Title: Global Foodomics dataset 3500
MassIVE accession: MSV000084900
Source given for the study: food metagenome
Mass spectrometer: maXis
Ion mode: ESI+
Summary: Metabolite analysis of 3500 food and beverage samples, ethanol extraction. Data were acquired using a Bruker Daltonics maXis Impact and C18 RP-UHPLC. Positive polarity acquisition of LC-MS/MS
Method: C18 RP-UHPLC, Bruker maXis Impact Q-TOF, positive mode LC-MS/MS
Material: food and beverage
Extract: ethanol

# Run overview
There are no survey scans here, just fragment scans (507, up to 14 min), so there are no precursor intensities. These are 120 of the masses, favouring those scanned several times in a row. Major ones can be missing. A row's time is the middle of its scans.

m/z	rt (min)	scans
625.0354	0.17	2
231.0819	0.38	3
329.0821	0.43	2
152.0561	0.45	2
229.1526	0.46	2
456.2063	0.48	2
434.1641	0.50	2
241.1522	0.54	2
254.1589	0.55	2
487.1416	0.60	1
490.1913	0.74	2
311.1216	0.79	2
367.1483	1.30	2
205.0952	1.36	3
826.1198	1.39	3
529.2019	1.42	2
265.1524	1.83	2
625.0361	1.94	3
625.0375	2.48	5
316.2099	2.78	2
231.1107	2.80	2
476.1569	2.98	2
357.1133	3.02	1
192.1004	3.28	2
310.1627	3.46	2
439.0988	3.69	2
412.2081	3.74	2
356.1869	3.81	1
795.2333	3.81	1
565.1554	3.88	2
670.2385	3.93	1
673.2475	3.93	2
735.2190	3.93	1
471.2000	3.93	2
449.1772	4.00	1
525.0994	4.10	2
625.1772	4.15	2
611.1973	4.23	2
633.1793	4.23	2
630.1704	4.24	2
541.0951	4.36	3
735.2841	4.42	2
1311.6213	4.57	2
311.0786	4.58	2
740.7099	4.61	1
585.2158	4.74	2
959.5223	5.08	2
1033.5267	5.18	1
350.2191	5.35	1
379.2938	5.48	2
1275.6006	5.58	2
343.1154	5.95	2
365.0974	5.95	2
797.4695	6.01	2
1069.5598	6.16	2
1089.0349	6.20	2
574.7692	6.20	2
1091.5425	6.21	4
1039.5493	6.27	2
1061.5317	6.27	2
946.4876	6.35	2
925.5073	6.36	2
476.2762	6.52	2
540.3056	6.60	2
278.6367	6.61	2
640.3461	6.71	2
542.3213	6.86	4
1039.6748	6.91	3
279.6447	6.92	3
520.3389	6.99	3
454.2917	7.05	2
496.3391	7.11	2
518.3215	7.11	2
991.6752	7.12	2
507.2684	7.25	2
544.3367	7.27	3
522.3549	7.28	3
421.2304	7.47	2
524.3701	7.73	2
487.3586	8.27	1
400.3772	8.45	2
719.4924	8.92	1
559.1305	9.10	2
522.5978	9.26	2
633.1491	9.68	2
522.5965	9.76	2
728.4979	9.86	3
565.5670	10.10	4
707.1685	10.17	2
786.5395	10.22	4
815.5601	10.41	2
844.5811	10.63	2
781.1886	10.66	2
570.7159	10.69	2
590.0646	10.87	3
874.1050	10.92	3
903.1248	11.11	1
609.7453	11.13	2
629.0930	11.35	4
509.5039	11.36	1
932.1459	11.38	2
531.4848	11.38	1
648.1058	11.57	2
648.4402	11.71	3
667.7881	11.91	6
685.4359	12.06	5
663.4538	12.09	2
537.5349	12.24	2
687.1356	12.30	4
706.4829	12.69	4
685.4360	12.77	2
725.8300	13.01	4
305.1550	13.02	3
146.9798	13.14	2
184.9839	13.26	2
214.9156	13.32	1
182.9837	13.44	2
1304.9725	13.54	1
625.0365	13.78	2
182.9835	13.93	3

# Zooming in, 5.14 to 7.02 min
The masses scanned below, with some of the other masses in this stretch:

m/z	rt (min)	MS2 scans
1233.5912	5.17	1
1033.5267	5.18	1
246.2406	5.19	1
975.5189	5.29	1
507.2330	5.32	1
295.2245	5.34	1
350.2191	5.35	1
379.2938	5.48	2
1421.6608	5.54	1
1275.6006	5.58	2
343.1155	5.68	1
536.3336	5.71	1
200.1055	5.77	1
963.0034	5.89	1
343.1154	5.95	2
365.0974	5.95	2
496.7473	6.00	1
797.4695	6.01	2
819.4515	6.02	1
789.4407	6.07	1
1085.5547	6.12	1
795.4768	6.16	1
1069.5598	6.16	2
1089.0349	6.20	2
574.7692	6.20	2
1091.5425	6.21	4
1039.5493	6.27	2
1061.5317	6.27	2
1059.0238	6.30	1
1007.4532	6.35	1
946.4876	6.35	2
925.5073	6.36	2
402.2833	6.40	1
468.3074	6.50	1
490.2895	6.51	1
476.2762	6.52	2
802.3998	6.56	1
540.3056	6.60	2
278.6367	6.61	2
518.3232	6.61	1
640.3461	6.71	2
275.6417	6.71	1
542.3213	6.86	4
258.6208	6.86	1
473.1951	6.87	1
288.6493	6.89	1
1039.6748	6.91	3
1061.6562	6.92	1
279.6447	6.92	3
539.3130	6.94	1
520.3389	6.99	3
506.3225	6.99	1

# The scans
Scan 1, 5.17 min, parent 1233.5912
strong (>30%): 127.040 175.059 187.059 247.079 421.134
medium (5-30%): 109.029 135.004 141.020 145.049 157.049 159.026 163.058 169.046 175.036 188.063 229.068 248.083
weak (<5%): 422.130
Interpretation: C59H93O27+; most likely C59H92O27 as [M+H]+. No structure assigned. Class: Prenol lipids.
Peak assignments:
- 421.134: C17H25O12+
- 247.079: C10H15O7+
- 229.068: C10H13O6+
- 187.059: C8H11O5+
- 175.059: C7H11O5+
- 163.058: C6H11O5+
- 157.049: C7H9O4+
- 145.049: C6H9O4+
- 127.040: C6H7O3+
- 109.029: C6H5O2+

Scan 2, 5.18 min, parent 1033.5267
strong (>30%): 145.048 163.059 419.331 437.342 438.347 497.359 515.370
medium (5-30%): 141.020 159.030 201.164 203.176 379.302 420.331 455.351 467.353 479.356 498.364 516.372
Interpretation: C50H81O22+; most likely C50H80O22 as [M+H]+. No structure assigned.
Peak assignments:
- 497.359: C32H49O4+
- 479.356: C25H51O8+
- 455.351: C30H47O3+
- 201.164: C15H21+
- 163.059: C6H11O5+
- 159.030: C6H7O5+
- 145.048: C6H9O4+

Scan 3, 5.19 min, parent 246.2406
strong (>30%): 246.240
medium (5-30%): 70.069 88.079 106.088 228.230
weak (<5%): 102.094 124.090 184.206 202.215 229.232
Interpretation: Composition C14H32NO2+; not identified further. This scan alone may not settle the call.

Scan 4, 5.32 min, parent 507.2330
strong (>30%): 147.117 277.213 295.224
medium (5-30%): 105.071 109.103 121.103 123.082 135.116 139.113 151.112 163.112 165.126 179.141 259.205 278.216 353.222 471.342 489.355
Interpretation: Low-mass fragments fit 139.113 C9H15O+, 123.082 C8H11O+, 109.103 C8H13+. Formula: undetermined. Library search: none.

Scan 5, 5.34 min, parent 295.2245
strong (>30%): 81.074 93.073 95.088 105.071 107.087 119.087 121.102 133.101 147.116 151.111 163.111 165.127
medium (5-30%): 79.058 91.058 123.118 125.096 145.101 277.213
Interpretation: Composition C18H31O3+; not identified further.
Peak assignments:
- 277.213: C18H29O2+
- 165.127: C11H17O+
- 163.111: C11H15O+
- 151.111: C10H15O+
- 147.116: C11H15+
- 145.101: C11H13+
- 133.101: C10H13+
- 125.096: C8H13O+
- 123.118: C9H15+
- 121.102: C9H13+
- 107.087: C8H11+
- 105.071: C8H9+

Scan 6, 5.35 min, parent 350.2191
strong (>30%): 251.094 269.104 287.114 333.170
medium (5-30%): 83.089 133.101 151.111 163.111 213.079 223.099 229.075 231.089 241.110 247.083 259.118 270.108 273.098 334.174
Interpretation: Formula: undetermined. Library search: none.

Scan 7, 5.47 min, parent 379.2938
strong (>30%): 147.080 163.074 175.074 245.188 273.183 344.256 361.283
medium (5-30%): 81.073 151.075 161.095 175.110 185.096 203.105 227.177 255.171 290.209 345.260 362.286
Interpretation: Ion formula probably C22H39N2O3+.
Peak assignments:
- 361.283: C22H37N2O2+
- 344.256: C22H34NO2+
- 290.209: C18H28NO2+
- 255.171: C13H23N2O3+
- 245.188: C17H25O+
- 227.177: C12H23N2O2+
- 203.105: C13H15O2+
- 185.096: C13H13O+
- 175.110: C12H15O+
- 175.074: C11H11O2+
- 163.074: C10H11O2+
- 161.095: C11H13O+
- 151.075: C9H11O2+
- 147.080: C10H11O+

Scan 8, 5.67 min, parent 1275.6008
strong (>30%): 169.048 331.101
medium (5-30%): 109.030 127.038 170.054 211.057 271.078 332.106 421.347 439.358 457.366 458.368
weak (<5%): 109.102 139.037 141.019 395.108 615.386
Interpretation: [M+H]+ of C61H94O28; probably Soyasaponin Af, CC(=O)OCC1OC(OC2C(O)COC(OC3C(O)C(C)(C)CC4C5=CCC6C7(C)CCC(OC8OC(C(=O)O)C(O)C(O)C8OC8OC(CO)C(O)C(O)C8O)C(C)(CO)C7CCC6(C)C5(C)CCC43C)C2O)C(OC(C)=O)C(OC(C)=O)C1OC(C)=O or a near isomer. Class: Organooxygen compounds.
Peak assignments:
- 457.366: C30H49O3+
- 439.358: C30H47O2+
- 331.101: C14H19O9+
- 271.078: C12H15O7+
- 211.057: C10H11O5+
- 169.048: C8H9O4+
- 141.019: C6H5O4+
- 139.037: C7H7O3+
- 127.038: C6H7O3+
- 109.030: C6H5O2+

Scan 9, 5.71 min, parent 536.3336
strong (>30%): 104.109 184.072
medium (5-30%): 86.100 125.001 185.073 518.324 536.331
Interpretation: A weak lead: LPC 18:2;O, C26H50NO8P, [M+H]+.
Peak assignments:
- 536.331: precursor
- 518.324: C26H49NO7P+
- 184.072: C5H15NO4P+
- 125.001: C2H6O4P+

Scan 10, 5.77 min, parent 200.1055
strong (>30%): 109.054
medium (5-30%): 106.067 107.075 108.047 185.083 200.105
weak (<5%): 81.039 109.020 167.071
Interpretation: Ion formula probably C13H14NO+. This scan alone may not settle the call. Some main peaks are unassigned, so the spectrum may be mixed.

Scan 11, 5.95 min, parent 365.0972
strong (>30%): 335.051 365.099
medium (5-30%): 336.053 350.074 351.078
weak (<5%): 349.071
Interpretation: [M+Na]+ of C19H18O6; a weak lead is 6-Demethoxytangeretin, COc1ccc(-c2cc(=O)c3c(OC)cc(OC)c(OC)c3o2)cc1 or something close to it. Class: Flavonoids.
Peak assignments:
- 365.099: precursor
- 349.071: C18H14NaO6+
- 335.051: C17H12NaO6+

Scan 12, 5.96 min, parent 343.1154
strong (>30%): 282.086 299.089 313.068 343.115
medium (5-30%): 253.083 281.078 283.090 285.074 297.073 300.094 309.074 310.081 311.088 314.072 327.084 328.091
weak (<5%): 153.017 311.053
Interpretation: Comes out with scan 11, and the two masses fit one molecule, C19H18O6, as [M+Na]+ there and [M+H]+ here. From this scan alone: Level 2: Scutellarein tetramethyl ether | C19H18O6 | [M+H]+ | COc1ccc(-c2cc(=O)c3c(OC)c(OC)c(OC)cc3o2)cc1. Class: Phenylpropanoids and polyketides > Flavonoids.
Peak assignments:
- 343.115: precursor
- 327.084: C18H15O6+
- 313.068: C17H13O6+
- 311.088: C18H15O5+
- 309.074: C18H13O5+
- 299.089: C17H15O5+
- 297.073: C17H13O5+
- 285.074: C16H13O5+
- 281.078: C17H13O4+
- 253.083: C16H13O3+
- 153.017: C7H5O4+

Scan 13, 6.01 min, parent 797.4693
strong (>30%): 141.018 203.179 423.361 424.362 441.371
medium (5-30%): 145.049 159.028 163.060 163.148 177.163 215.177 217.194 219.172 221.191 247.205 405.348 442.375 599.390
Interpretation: [M+H]+ of C42H68O14; a weak lead is Soyasaponin III, CC1(C)CC(O)C2(C)CCC3(C)C(=CCC4C5(C)CCC(OC6OC(C(=O)O)C(O)C(O)C6OC6OC(CO)C(O)C(O)C6O)C(C)(CO)C5CCC43C)C2C1 or something close to it.
Peak assignments:
- 599.390: C36H55O7+
- 441.371: C30H49O2+
- 423.361: C30H47O+
- 405.348: C30H45+
- 247.205: C17H27O+
- 221.191: C15H25O+
- 219.172: C15H23O+
- 217.194: C16H25+
- 215.177: C16H23+
- 203.179: C15H23+
- 177.163: C13H21+
- 163.148: C12H19+
- 163.060: C6H11O5+
- 159.028: C6H7O5+
- 145.049: C6H9O4+
- 141.018: C6H5O4+

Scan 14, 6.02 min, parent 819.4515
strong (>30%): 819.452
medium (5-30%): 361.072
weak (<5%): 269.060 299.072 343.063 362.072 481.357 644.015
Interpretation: Appears at about the same time as scan 13, and together they fit one molecule, C42H68O14, as [M+H]+ there and [M+Na]+ here. [M+Na]+ of C42H68O14; a weak lead is Soyasaponin III, CC1(C)CC(O)C2(C)CCC3(C)C(=CCC4C5(C)CCC(OC6OC(C(=O)O)C(O)C(O)C6OC6OC(CO)C(O)C(O)C6O)C(C)(CO)C5CCC43C)C2C1 or something close to it. Class: Prenol lipids.

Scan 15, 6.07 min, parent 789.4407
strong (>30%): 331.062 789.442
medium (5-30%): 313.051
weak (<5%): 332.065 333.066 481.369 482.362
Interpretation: [M+Na]+ of C41H66O13; probably Soyasaponin IV, CC1(C)CC(O)C2(C)CCC3(C)C(=CCC4C5(C)CCC(OC6OC(C(=O)O)C(O)C(O)C6OC6OCC(O)C(O)C6O)C(C)(CO)C5CCC43C)C2C1 or a near isomer.
Ranked candidates for C41H66O13 [M+Na]+:
- Soyasaponin IV, CC1(C)CC(O)C2(C)CCC3(C)C(=CCC4C5(C)CCC(OC6OC(C(=O)O)C(O)C(O)C6OC6OCC(O)C(O)C6O)C(C)(CO)C5CCC43C)C2C1: 0.23
- none of these: 0.77

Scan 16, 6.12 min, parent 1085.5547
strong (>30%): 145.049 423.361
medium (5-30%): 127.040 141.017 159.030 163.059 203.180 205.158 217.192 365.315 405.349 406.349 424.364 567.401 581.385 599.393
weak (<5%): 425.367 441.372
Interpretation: [M+H]+ of C54H84O22; a weak lead is CC1=C(O)C(=O)CC(OC2CC(C)(C)CC3C4=CCC5C6(C)CCC(OC7OC(C(=O)O)C(O)C(O)C7OC7OC(CO)C(O)C(O)C7OC7OC(CO)C(O)C(O)C7O)C(C)(CO)C6CCC5(C)C4(C)CCC23C)O1 or something close to it.
Peak assignments:
- 441.372: C30H49O2+
- 423.361: C30H47O+
- 405.349: C30H45+
- 365.315: C27H41+
- 217.192: C16H25+
- 205.158: C14H21O+
- 203.180: C15H23+
- 163.059: C6H11O5+
- 145.049: C6H9O4+
- 141.017: C6H5O4+
- 127.040: C6H7O3+

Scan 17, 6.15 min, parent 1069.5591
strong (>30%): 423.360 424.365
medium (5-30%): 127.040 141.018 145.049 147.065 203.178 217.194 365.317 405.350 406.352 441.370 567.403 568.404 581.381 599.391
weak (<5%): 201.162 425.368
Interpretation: [M+H]+ of C54H84O21; probably Soyasaponin bg, CC1=C(O)C(=O)CC(OC2CC(C)(C)CC3C4=CCC5C6(C)CCC(OC7OC(C(=O)O)C(O)C(O)C7OC7OC(CO)C(O)C(O)C7OC7OC(C)C(O)C(O)C7O)C(C)(CO)C6CCC5(C)C4(C)CCC23C)O1 or a near isomer.
Peak assignments:
- 441.370: C30H49O2+
- 423.360: C30H47O+
- 405.350: C30H45+
- 365.317: C27H41+
- 217.194: C16H25+
- 203.178: C15H23+
- 201.162: C15H21+
- 147.065: C6H11O4+
- 145.049: C6H9O4+
- 141.018: C6H5O4+
- 127.040: C6H7O3+

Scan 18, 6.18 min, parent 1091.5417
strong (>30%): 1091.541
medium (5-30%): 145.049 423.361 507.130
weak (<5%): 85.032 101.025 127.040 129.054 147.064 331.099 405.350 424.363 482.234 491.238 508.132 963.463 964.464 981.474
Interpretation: Appears at about the same time as scan 17, and the two masses fit one molecule, C54H84O21, as [M+H]+ there and [M+Na]+ here. [M+Na]+ of C54H84O21; probably Soyasaponin bg, CC1=C(O)C(=O)CC(OC2CC(C)(C)CC3C4=CCC5C6(C)CCC(OC7OC(C(=O)O)C(O)C(O)C7OC7OC(CO)C(O)C(O)C7OC7OC(C)C(O)C(O)C7O)C(C)(CO)C6CCC5(C)C4(C)CCC23C)O1 or a near isomer. Class: Prenol lipids.
Peak assignments:
- 1091.541: precursor
- 147.064: C6H11O4+
- 145.049: C6H9O4+
- 129.054: C6H9O3+
- 127.040: C6H7O3+

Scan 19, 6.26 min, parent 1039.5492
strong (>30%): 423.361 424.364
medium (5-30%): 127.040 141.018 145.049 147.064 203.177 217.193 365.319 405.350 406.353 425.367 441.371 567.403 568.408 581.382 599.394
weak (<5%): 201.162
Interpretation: [M+H]+ of C53H82O20; probably 3-Rha(1-2)Ara(1-2)GluA-22-DDMP Soyasaponenol B (NMR), CC1=C(O)C(=O)CC(OC2CC(C)(C)CC3C4=CCC5C6(C)CCC(OC7OC(C(=O)O)C(O)C(O)C7OC7OCC(O)C(O)C7OC7OC(C)C(O)C(O)C7O)C(C)(CO)C6CCC5(C)C4(C)CCC23C)O1 or a near isomer. Class: Organooxygen compounds.
Peak assignments:
- 441.371: C30H49O2+
- 423.361: C30H47O+
- 405.350: C30H45+
- 365.319: C27H41+
- 217.193: C16H25+
- 203.177: C15H23+
- 201.162: C15H21+
- 147.064: C6H11O4+
- 145.049: C6H9O4+
- 141.018: C6H5O4+
- 127.040: C6H7O3+

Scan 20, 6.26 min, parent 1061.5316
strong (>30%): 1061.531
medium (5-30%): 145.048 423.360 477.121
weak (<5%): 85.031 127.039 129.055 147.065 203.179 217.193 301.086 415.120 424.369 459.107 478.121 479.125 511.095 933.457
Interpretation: Appears at about the same time as scan 19, and the two masses fit one molecule, C53H82O20, as [M+H]+ there and [M+Na]+ here. [M+Na]+ of C53H82O20; a weak lead is 3-Rha(1-2)Ara(1-2)GluA-22-DDMP Soyasaponenol B (NMR), CC1=C(O)C(=O)CC(OC2CC(C)(C)CC3C4=CCC5C6(C)CCC(OC7OC(C(=O)O)C(O)C(O)C7OC7OCC(O)C(O)C7OC7OC(C)C(O)C(O)C7O)C(C)(CO)C6CCC5(C)C4(C)CCC23C)O1 or something close to it. Class: Organooxygen compounds.
Ranked candidates for C53H82O20 [M+Na]+:
- 3-Rha(1-2)Ara(1-2)GluA-22-DDMP Soyasaponenol B (NMR), CC1=C(O)C(=O)CC(OC2CC(C)(C)CC3C4=CCC5C6(C)CCC(OC7OC(C(=O)O)C(O)C(O)C7OC7OCC(O)C(O)C7OC7OC(C)C(O)C(O)C7O)C(C)(CO)C6CCC5(C)C4(C)CCC23C)O1: 0.41
- none of these: 0.59
Peak assignments:
- 1061.531: precursor
- 203.179: C15H23+
- 147.065: C6H11O4+
- 129.055: C6H9O3+
- 127.039: C6H7O3+

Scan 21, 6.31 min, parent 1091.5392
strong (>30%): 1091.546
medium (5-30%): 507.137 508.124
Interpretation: Comes out with scan 17, and together they fit one molecule, C54H84O21, as [M+H]+ there and [M+Na]+ here. [M+Na]+ of C54H84O21; a weak lead is Soyasaponin bg, CC1=C(O)C(=O)CC(OC2CC(C)(C)CC3C4=CCC5C6(C)CCC(OC7OC(C(=O)O)C(O)C(O)C7OC7OC(CO)C(O)C(O)C7OC7OC(C)C(O)C(O)C7O)C(C)(CO)C6CCC5(C)C4(C)CCC23C)O1 or something close to it. Class: Prenol lipids. This scan alone may not settle the call.

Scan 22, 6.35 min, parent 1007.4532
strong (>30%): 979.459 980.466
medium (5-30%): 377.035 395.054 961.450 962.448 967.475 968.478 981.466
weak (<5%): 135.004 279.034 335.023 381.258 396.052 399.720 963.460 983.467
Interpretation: Precursor loses CO to 979.459, CH2O2 to 961.450. Formula: undetermined. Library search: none.

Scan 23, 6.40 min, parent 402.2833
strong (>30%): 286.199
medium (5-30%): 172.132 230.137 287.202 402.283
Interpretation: Tentatively butyl 3-[bis(3-butoxy-3-oxopropyl)amino]propanoate, CCCCOC(=O)CCN(CCC(=O)OCCCC)CCC(=O)OCCCC (C21H39NO6, [M+H]+).
Ranked candidates for C21H39NO6 [M+H]+:
- butyl 3-[bis(3-butoxy-3-oxopropyl)amino]propanoate, CCCCOC(=O)CCN(CCC(=O)OCCCC)CCC(=O)OCCCC: 0.54
- CC(C)COC(=O)CCN(CCC(=O)OCC(C)C)CCC(=O)OCC(C)C: 0.09
- none of these: 0.37
Peak assignments:
- 402.283: precursor
- 286.199: C15H28NO4+
- 230.137: C11H20NO4+
- 172.132: C9H18NO2+

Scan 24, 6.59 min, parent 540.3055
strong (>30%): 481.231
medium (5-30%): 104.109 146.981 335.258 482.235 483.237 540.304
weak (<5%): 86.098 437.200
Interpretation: C26H48NNaO7P+; most likely C26H48NO7P as [M+Na]+. No structure assigned. Class: Glycerophospholipids.
Peak assignments:
- 540.304: precursor
- 481.231: C23H39NaO7P+
- 146.981: C2H5NaO4P+

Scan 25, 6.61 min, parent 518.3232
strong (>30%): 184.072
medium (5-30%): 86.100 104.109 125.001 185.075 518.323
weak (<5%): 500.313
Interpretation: Elutes with scan 24, and the two masses fit one molecule, C26H48NO7P, as [M+Na]+ there and [M+H]+ here. The ion is then C26H49NO7P+.
Peak assignments:
- 518.323: precursor
- 184.072: C5H15NO4P+
- 125.001: C2H6O4P+

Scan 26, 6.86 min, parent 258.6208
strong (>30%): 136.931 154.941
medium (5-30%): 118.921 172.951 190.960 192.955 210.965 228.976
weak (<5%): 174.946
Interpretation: Reads as inorganic or metal-containing ion.

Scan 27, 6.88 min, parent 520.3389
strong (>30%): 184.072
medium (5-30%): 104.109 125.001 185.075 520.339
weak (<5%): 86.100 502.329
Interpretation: [M+H]+ of LPC 18:2, C26H50NO7P; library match, given at the level the spectrum supports. Double-bond position and branching are not determined. Compound class: lysophosphatidylcholine.
Peak assignments:
- 520.339: precursor
- 502.329: C26H49NO6P+
- 184.072: C5H15NO4P+
- 125.001: C2H6O4P+

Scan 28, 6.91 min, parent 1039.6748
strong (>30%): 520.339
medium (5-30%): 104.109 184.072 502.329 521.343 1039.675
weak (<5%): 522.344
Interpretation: Comes out with scan 27, and the two masses fit one molecule, C26H50NO7P, as [M+H]+ there and [2M+H]+ here. So this ion is probably C52H101N2O14P2+.

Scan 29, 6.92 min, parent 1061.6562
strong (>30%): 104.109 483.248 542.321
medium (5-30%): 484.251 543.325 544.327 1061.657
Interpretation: Appears at about the same time as scan 27, and the two masses fit one molecule, C26H50NO7P, as [M+H]+ there and [2M+Na]+ here. The ion is then C52H100N2NaO14P2+.

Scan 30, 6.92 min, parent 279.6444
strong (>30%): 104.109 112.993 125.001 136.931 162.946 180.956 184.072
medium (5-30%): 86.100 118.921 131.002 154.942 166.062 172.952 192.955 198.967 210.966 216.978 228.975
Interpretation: Reads as inorganic or metal-containing ion. This scan alone may not settle the call.

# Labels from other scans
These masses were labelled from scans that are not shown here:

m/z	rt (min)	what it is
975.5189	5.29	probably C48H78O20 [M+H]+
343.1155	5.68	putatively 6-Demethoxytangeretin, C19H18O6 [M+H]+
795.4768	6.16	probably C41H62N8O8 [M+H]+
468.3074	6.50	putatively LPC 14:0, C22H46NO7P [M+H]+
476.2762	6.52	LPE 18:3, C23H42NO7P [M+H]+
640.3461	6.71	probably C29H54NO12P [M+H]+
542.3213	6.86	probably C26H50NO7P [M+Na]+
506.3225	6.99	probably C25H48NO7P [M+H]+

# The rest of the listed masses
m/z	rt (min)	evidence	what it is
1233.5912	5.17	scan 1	probably C59H92O27 [M+H]+
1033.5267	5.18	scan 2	probably C50H80O22 [M+H]+
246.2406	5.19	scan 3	probably C14H32NO2+
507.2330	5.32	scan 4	unassigned
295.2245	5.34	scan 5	C18H31O3+
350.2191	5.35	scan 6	unassigned
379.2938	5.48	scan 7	tentatively C22H39N2O3+
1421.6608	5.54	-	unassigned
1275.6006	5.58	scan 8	likely Soyasaponin Af or an isomer, C61H94O28 [M+H]+
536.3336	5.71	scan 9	tentatively LPC 18:2;O, C26H50NO8P [M+H]+
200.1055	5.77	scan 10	tentatively C13H14NO+ (the spectrum may be mixed)
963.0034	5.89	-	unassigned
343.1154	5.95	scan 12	putatively Scutellarein tetramethyl ether, C19H18O6 [M+H]+
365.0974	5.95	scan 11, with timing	tentatively 6-Demethoxytangeretin or an isomer, C19H18O6 [M+Na]+, though it may just be [M+Na]+ of the molecule that gives 343.1154 (putatively Scutellarein tetramethyl ether)
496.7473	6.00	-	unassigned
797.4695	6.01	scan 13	tentatively Soyasaponin III or an isomer, C42H68O14 [M+H]+
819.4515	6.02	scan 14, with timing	probably [M+Na]+ of the molecule that gives 797.4695 (tentatively Soyasaponin III or an isomer)
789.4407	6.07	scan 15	likely Soyasaponin IV or an isomer, C41H66O13 [M+Na]+
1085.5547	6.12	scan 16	tentatively CC1=C(O)C(=O)CC(OC2CC(C)(C)CC3C4=CCC5C6(C)CCC(OC7OC(C(=O)O)C(O)C(O)C7OC7OC(CO)C(O)C(O)C7OC7OC(CO)C(O)C(O)C7O)C(C)(CO)C6CCC5(C)C4(C)CCC23C)O1 or an isomer, C54H84O22 [M+H]+
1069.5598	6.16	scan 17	likely Soyasaponin bg or an isomer, C54H84O21 [M+H]+
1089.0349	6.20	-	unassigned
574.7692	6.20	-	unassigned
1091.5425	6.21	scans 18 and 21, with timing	probably [M+Na]+ of the molecule that gives 1069.5598 (likely Soyasaponin bg or an isomer)
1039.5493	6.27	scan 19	likely 3-Rha(1-2)Ara(1-2)GluA-22-DDMP Soyasaponenol B (NMR) or an isomer, C53H82O20 [M+H]+
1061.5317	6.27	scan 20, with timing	probably [M+Na]+ of the molecule that gives 1039.5493 (C53H82O20)
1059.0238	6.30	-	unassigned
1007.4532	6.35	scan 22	unassigned
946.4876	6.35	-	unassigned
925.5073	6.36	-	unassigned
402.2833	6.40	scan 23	tentatively butyl 3-[bis(3-butoxy-3-oxopropyl)amino]propanoate, C21H39NO6 [M+H]+, usually a lab contaminant
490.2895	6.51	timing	probably [M+Na]+ of the molecule that gives 468.3074 (putatively LPC 14:0)
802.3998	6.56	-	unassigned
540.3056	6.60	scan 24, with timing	probably [M+Na]+ of the molecule that gives 518.3232 (C26H48NO7P)
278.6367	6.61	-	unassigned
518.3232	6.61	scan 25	probably C26H48NO7P [M+H]+
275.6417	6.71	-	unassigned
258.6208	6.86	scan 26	probably an inorganic or metal-containing ion
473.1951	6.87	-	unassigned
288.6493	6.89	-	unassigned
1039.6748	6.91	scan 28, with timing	probably [2M+H]+ of the molecule that gives 520.3389 (putatively LPC 18:2)
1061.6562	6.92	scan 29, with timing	probably [2M+Na]+ of the molecule that gives 520.3389 (putatively LPC 18:2)
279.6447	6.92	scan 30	probably an inorganic or metal-containing ion
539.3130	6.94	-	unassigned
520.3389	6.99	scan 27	putatively LPC 18:2, C26H50NO7P [M+H]+

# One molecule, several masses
- At 6.01 min, 2 masses probably come from one molecule, tentatively Soyasaponin III or an isomer (C42H68O14): 797.4695 [M+H]+ and 819.4515 [M+Na]+.
- At 6.16 min, 2 masses probably come from one molecule, likely Soyasaponin bg or an isomer (C54H84O21): 1069.5598 [M+H]+ and 1091.5425 [M+Na]+.
- At 6.27 min, 2 masses probably come from one molecule, likely 3-Rha(1-2)Ara(1-2)GluA-22-DDMP Soyasaponenol B (NMR) or an isomer (C53H82O20): 1039.5493 [M+H]+ and 1061.5317 [M+Na]+.
- At 6.50 min, 2 masses probably come from one molecule, putatively LPC 14:0 (C22H46NO7P): 468.3074 [M+H]+ and 490.2895 [M+Na]+.
- At 6.61 min, 2 masses probably come from one molecule, C26H48NO7P: 518.3232 [M+H]+ and 540.3056 [M+Na]+.
- At 6.99 min, 3 masses probably come from one molecule, putatively LPC 18:2 (C26H50NO7P): 520.3389 [M+H]+, 1039.6748 [2M+H]+ and 1061.6562 [2M+Na]+.